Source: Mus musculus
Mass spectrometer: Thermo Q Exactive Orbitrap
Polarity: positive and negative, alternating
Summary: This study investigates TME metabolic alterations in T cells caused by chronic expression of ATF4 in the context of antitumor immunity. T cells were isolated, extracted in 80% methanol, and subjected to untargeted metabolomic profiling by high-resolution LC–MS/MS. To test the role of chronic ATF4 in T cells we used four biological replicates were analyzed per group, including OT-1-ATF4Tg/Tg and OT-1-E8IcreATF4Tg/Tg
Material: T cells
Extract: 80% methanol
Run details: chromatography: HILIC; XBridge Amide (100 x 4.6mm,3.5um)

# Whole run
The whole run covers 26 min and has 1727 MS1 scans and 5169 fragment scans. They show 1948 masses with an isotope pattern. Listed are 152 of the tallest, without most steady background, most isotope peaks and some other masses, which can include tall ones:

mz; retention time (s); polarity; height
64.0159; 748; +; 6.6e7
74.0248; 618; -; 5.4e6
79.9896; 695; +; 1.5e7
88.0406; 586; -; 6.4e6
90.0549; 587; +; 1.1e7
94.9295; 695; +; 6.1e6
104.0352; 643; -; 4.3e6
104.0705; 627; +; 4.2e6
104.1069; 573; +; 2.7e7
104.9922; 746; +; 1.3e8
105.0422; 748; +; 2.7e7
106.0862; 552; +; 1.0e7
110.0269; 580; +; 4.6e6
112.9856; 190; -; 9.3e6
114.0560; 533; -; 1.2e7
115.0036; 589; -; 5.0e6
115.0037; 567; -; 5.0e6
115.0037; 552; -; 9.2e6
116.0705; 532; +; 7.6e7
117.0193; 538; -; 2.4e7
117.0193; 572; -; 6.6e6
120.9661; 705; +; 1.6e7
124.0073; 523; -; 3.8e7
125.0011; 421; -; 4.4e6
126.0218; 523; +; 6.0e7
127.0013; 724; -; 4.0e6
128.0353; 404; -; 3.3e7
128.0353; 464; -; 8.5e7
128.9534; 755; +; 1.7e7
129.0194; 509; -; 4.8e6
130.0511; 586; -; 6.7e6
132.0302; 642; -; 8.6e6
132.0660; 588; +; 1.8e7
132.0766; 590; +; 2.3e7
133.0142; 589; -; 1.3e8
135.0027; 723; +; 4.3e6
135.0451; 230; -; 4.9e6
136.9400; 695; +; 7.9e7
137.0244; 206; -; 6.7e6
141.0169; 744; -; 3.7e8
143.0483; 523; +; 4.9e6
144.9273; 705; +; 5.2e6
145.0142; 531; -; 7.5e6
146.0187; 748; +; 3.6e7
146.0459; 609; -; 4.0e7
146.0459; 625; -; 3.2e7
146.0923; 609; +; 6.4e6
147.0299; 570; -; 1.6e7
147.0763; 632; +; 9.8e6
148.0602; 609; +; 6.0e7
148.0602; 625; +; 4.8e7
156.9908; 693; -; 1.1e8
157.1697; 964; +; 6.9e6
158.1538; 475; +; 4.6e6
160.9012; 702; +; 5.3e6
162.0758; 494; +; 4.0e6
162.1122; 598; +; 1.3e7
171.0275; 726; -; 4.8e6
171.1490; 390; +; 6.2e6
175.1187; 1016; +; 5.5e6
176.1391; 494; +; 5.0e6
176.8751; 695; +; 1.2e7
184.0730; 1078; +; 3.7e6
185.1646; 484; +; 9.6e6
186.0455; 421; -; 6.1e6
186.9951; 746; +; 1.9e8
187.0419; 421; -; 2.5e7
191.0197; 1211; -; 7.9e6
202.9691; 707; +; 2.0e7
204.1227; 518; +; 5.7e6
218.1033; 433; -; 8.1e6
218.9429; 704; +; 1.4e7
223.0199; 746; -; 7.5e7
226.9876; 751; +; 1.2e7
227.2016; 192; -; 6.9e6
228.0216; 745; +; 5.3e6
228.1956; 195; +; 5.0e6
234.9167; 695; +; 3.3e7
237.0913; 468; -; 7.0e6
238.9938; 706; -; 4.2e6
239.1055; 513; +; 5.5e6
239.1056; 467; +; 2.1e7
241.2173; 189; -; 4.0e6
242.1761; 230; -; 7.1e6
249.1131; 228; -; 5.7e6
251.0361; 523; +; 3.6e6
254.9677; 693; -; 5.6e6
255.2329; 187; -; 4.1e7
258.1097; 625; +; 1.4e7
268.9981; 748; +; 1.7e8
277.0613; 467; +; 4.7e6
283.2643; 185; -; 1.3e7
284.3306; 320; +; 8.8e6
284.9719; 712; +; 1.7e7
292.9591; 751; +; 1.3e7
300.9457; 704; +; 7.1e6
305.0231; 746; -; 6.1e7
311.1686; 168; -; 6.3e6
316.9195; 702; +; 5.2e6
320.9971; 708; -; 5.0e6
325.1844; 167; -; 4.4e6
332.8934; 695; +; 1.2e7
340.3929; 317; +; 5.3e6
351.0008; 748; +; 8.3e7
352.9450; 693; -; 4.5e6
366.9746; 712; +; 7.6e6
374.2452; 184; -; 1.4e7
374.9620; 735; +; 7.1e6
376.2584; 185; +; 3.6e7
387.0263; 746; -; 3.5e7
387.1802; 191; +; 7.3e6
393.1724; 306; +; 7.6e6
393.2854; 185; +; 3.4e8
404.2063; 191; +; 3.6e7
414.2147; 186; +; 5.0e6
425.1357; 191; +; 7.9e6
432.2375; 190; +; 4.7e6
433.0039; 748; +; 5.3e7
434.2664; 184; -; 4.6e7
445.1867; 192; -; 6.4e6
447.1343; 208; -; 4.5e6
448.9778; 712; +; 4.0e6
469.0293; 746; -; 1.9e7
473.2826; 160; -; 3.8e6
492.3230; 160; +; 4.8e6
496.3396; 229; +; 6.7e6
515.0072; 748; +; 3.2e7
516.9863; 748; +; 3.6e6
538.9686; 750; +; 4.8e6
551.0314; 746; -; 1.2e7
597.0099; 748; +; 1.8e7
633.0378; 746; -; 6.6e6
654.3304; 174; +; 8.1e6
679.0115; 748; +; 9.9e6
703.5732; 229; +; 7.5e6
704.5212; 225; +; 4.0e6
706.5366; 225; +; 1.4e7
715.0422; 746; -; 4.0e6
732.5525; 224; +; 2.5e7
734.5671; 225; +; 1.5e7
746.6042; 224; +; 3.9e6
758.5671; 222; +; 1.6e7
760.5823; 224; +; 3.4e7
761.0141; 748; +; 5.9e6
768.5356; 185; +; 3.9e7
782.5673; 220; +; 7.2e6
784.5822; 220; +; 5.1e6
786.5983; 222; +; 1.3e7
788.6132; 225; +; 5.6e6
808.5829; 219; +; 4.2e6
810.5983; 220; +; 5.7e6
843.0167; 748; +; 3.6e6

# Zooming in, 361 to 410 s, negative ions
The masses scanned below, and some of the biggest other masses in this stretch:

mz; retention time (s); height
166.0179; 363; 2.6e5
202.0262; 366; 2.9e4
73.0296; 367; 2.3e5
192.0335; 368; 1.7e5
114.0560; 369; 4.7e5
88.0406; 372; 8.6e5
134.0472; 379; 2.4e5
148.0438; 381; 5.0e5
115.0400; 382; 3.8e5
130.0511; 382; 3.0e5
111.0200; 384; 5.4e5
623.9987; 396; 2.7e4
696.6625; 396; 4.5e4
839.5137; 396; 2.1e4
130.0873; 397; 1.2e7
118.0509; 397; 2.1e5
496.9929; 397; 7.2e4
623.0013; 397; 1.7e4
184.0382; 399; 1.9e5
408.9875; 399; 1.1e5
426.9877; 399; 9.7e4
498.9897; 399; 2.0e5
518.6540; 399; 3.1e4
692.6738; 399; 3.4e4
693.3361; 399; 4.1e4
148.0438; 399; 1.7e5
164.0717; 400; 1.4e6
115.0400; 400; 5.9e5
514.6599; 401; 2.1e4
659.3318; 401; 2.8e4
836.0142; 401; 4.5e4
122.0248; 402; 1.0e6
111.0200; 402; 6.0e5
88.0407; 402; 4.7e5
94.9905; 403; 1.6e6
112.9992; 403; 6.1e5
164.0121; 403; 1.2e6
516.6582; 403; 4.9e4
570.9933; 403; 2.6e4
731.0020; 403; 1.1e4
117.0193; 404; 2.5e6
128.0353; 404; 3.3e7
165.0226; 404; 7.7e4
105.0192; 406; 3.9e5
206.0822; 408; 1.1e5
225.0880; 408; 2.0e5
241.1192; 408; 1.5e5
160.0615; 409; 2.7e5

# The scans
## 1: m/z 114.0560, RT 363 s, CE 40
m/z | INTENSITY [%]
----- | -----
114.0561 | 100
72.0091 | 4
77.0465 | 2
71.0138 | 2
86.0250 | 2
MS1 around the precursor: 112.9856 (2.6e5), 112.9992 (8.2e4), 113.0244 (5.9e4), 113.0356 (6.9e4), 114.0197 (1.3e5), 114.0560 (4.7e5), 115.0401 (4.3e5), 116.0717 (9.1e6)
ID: C5H8NO2-; most likely C5H9NO2 as [M-H]-. No structure assigned. Estimated probability 0.89.
Peak formulas, by exact mass:
  114.0561 = C5H8NO2- (precursor)
  86.0250 = C3H4NO2- (loss of C2H4)
  72.0091 = C2H2NO2- (loss of C3H6)
  71.0138 = C3H3O2- (loss of C2H5N)

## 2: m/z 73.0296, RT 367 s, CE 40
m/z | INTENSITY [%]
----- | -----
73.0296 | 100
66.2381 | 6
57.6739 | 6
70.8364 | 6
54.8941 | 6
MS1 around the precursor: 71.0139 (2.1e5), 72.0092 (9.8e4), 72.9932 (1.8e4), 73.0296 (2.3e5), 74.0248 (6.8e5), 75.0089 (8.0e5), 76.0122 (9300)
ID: The ion is C3H5O2-. Possibly formed in the source.

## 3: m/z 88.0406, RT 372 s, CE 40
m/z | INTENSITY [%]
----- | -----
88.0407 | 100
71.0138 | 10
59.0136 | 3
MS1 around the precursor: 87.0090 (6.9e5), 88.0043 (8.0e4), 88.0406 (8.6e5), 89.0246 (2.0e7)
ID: [M-H]- of C3H7NO2; a weak lead is Alanine, CC(N)C(=O)O or something close to it. Estimated probability 0.53.
Ranked candidates for C3H7NO2 [M-H]-:
  Alanine, CC(N)C(=O)O: 41%
  beta-Alanine, NCCC(=O)O: 6%
  other: 53%
Peak formulas, by exact mass:
  88.0407 = C3H6NO2- (precursor)
  71.0138 = C3H3O2- (loss of NH3)
  59.0136 = C2H3O2- (loss of CH3N)

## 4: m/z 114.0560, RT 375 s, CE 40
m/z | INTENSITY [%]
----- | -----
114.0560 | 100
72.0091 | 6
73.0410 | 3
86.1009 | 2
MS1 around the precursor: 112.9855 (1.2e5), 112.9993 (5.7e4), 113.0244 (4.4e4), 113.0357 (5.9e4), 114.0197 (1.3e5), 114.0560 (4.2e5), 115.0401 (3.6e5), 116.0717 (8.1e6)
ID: C5H8NO2-; most likely C5H9NO2 as [M-H]-. No structure assigned. Estimated probability 0.86.
Ranked candidates for C5H9NO2 [M-H]-:
  Allylglycine, C=CCC(N)C(=O)O: 28%
  other: 72%
Peak formulas, by exact mass:
  114.0560 = C5H8NO2- (precursor)
  72.0091 = C2H2NO2- (loss of C3H6)

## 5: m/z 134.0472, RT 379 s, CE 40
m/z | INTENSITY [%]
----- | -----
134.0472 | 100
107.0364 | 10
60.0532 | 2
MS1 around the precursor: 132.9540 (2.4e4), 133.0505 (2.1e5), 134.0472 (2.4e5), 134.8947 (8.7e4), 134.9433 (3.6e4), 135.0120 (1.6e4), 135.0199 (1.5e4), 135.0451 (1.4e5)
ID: The ion is C5H4N5-. This scan alone may not settle the call. Estimated probability 0.98.
Peak formulas, by exact mass:
  134.0472 = C5H4N5- (precursor)
  107.0364 = C4H3N4- (loss of HCN)

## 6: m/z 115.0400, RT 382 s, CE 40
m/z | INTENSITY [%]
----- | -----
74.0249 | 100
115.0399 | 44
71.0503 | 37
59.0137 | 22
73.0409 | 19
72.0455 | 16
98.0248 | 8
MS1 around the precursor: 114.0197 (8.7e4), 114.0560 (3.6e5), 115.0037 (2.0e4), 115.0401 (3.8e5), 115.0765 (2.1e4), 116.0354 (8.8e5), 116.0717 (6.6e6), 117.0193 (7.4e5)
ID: C5H7O3-; most likely C5H8O3 as [M-H]-. No structure assigned. Much of the strong signal is not assigned to this ion.

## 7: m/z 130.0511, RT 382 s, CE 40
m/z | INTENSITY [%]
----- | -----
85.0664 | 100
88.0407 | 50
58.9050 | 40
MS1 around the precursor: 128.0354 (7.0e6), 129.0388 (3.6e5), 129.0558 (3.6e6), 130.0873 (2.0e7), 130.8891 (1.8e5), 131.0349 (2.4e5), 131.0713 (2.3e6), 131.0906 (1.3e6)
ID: Ion formula probably C5H8NO3-. The spectrum may be mixed.

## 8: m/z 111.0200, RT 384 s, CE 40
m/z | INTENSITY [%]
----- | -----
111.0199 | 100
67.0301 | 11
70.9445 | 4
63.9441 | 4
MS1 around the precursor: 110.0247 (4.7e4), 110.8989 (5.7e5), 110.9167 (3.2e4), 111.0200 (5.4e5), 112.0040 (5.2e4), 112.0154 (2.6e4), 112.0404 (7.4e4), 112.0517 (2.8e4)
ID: The ion is C4H3N2O2-. Estimated probability 1.00.
Peak formulas, by exact mass:
  111.0199 = C4H3N2O2- (precursor)
  67.0301 = C3H3N2- (loss of CO2)

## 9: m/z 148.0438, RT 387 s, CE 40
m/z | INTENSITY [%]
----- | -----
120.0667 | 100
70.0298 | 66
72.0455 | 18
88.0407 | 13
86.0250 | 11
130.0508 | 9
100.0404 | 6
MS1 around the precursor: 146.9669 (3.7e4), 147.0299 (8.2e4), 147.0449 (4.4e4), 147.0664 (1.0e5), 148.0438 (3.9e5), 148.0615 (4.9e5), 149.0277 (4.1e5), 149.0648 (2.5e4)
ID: The ion is C5H10NO2S-. Estimated probability 0.94. The spectrum may be mixed.
Peak formulas, by exact mass:
  100.0404 = C4H6NO2- (loss of CH4S)
  88.0407 = C3H6NO2- (loss of C2H4S)
  86.0250 = C3H4NO2- (loss of C2H6S)
  72.0455 = C3H6NO- (loss of C2H4OS)
  70.0298 = C3H4NO- (loss of C2H6OS)

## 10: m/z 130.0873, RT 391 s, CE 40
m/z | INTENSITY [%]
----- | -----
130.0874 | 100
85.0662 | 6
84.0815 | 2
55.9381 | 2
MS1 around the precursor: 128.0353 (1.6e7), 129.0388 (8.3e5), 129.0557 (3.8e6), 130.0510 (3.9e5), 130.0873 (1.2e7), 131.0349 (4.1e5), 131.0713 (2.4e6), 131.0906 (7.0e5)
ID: The ion is C6H12NO2-. Estimated probability 1.00.
Peak formulas, by exact mass:
  130.0874 = C6H12NO2- (precursor)
  85.0662 = C5H9O- (loss of CH3NO)
  84.0815 = C5H10N- (loss of CH2O2)

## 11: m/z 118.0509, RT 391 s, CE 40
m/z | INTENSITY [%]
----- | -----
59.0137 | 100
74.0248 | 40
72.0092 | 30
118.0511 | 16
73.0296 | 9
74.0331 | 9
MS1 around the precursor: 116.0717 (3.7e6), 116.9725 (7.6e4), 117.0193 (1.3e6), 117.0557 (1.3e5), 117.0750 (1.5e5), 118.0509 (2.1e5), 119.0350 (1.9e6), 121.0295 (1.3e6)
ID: [M-H]- of C4H9NO3; best candidate, uncertain: threonine, CC(O)C(N)C(=O)O. Estimated probability 0.64. Likely class: Carboxylic acids and derivatives.
Ranked candidates for C4H9NO3 [M-H]-:
  threonine, CC(O)C(N)C(=O)O: 64%
  other: 36%
Peak formulas, by exact mass:
  118.0511 = C4H8NO3- (precursor)
  74.0248 = C2H4NO2- (loss of C2H4O)
  73.0296 = C3H5O2- (loss of CH3NO)
  72.0092 = C2H2NO2- (loss of C2H6O)
  59.0137 = C2H3O2- (loss of C2H5NO)

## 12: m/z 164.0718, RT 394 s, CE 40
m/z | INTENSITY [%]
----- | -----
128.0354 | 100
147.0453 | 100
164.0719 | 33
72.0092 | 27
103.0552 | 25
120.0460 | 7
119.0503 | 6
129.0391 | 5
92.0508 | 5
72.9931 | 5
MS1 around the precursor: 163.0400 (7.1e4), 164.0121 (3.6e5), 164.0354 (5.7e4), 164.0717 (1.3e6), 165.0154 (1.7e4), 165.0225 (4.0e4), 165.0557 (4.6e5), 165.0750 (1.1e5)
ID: C9H11NO2, seen as [M-H]-; assigned to Phenylalanine, NC(Cc1ccccc1)C(=O)O. Estimated probability 0.93. Likely class: Carboxylic acids and derivatives.
Ranked candidates for C9H11NO2 [M-H]-:
  Phenylalanine, NC(Cc1ccccc1)C(=O)O: 93%
  other: 7%
Peak formulas, by exact mass:
  164.0719 = C9H10NO2- (precursor)
  147.0453 = C9H7O2- (loss of NH3)
  120.0460 = C7H6NO- (loss of C2H4O)
  119.0503 = C8H7O- (loss of CH3NO)
  103.0552 = C8H7- (loss of CH3NO2)
  92.0508 = C6H6N- (loss of C3H4O2)
  72.0092 = C2H2NO2- (loss of C7H8)

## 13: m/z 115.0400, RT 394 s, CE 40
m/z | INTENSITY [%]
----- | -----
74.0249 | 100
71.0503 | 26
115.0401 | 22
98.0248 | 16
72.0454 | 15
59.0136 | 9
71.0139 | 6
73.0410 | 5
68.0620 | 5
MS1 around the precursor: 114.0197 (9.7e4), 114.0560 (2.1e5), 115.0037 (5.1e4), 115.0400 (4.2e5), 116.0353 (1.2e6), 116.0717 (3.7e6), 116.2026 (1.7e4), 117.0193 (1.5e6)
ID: C5H7O3-; most likely C5H8O3 as [M-H]-. No structure assigned. Much of the strong signal is not assigned to this ion.

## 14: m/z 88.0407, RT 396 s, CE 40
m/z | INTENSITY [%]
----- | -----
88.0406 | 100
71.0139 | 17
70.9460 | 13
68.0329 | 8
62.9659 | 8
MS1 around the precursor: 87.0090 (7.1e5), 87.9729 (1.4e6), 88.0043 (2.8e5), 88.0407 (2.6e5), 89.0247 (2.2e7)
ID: Ion formula probably C3H6NO2-. The spectrum may be mixed.

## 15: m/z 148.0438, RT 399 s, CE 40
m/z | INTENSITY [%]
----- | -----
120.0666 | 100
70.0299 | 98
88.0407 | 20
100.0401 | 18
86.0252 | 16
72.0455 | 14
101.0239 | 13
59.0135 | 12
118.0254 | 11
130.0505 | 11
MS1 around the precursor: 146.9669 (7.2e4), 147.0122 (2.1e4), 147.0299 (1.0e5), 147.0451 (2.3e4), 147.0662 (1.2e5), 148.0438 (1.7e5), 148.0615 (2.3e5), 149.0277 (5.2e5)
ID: The ion is C5H10NO2S-. Estimated probability 0.94. Likely class: Carboxylic acids and derivatives. The spectrum may be mixed.
Peak formulas, by exact mass:
  100.0401 = C4H6NO2- (loss of CH4S)
  88.0407 = C3H6NO2- (loss of C2H4S)
  86.0252 = C3H4NO2- (loss of C2H6S)
  72.0455 = C3H6NO- (loss of C2H4OS)
  70.0299 = C3H4NO- (loss of C2H6OS)
  59.0135 = C2H3O2- (loss of C3H7NS)

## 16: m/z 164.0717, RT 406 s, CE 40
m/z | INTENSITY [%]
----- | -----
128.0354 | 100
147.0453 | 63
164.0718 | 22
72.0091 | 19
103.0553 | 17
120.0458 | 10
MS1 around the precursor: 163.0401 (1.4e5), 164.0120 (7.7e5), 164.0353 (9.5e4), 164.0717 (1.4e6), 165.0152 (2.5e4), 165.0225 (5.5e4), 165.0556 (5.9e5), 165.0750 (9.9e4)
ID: C9H11NO2, seen as [M-H]-; assigned to Phenylalanine, NC(Cc1ccccc1)C(=O)O.

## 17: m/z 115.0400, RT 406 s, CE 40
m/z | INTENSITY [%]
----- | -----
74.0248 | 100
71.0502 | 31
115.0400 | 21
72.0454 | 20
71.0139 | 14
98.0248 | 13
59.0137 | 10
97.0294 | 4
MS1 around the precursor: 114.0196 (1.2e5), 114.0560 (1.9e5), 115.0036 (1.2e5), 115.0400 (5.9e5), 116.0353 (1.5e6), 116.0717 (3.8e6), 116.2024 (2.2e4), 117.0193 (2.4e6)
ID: C5H7O3-; most likely C5H8O3 as [M-H]-. No structure assigned. Much of the strong signal is not assigned to this ion.

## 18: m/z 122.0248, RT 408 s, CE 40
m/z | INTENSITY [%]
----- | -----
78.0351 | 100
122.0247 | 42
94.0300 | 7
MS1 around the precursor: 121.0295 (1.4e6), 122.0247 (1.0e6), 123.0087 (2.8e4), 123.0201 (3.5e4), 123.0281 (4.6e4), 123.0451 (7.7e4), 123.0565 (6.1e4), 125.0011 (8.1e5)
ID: C6H4NO2-; most likely C6H5NO2 as [M-H]-. No structure assigned. Estimated probability 0.82.
Ranked candidates for C6H5NO2 [M-H]-:
  nicotinic acid, O=C(O)c1cccnc1: 36%
  Isonicotinic acid, O=C(O)c1ccncc1: 4%
  other: 60%
Peak formulas, by exact mass:
  122.0247 = C6H4NO2- (precursor)
  94.0300 = C5H4NO- (loss of CO)
  78.0351 = C5H4N- (loss of CO2)

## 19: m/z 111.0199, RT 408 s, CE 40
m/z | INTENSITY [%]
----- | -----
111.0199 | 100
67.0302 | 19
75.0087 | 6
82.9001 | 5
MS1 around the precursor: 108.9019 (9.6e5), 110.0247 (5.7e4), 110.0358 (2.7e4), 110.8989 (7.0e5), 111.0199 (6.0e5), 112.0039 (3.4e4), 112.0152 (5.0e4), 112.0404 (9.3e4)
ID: The ion is C4H3N2O2-. Estimated probability 1.00.
Peak formulas, by exact mass:
  111.0199 = C4H3N2O2- (precursor)
  67.0302 = C3H3N2- (loss of CO2)

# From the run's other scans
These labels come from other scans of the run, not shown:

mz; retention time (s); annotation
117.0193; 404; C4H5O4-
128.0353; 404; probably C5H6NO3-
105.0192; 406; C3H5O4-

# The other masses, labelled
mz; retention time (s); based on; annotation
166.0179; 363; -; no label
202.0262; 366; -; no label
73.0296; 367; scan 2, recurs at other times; probably C3H5O2- (perhaps background, or a peak's tail)
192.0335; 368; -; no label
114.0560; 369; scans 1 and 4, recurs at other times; probably C5H9NO2 [M-H]- (perhaps background, or a peak's tail)
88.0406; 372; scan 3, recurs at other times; tentatively Alanine or an isomer, C3H7NO2 [M-H]- (perhaps background, or a peak's tail)
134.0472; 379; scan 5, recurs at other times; probably C5H4N5- (perhaps background, or a peak's tail)
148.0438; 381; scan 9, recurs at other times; C5H10NO2S- (the spectrum may be mixed) (perhaps background, or a peak's tail)
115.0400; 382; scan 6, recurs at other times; probably C5H8O3 [M-H]- (the spectrum may be mixed) (perhaps background, or a peak's tail)
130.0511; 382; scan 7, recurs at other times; tentatively C5H8NO3- (the spectrum may be mixed) (perhaps background, or a peak's tail)
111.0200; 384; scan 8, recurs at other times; C4H3N2O2- (perhaps background, or a peak's tail)
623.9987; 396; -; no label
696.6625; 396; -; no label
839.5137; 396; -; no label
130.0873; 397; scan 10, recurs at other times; C6H12NO2- (perhaps background, or a peak's tail)
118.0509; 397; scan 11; tentatively threonine, C4H9NO3 [M-H]-
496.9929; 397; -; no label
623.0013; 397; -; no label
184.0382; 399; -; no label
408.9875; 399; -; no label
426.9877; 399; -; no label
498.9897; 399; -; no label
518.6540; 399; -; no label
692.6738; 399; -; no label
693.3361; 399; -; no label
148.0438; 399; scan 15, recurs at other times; C5H10NO2S- (the spectrum may be mixed) (perhaps background, or a peak's tail)
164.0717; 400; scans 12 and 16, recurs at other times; Phenylalanine, C9H11NO2 [M-H]- (perhaps background, or a peak's tail)
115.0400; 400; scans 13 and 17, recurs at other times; probably C5H8O3 [M-H]- (the spectrum may be mixed) (perhaps background, or a peak's tail)
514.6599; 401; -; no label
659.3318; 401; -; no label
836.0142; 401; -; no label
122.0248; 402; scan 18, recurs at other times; probably C6H5NO2 [M-H]- (perhaps background, or a peak's tail)
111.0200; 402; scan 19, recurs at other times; C4H3N2O2- (perhaps background, or a peak's tail)
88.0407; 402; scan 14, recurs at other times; tentatively C3H6NO2- (the spectrum may be mixed) (perhaps background, or a peak's tail)
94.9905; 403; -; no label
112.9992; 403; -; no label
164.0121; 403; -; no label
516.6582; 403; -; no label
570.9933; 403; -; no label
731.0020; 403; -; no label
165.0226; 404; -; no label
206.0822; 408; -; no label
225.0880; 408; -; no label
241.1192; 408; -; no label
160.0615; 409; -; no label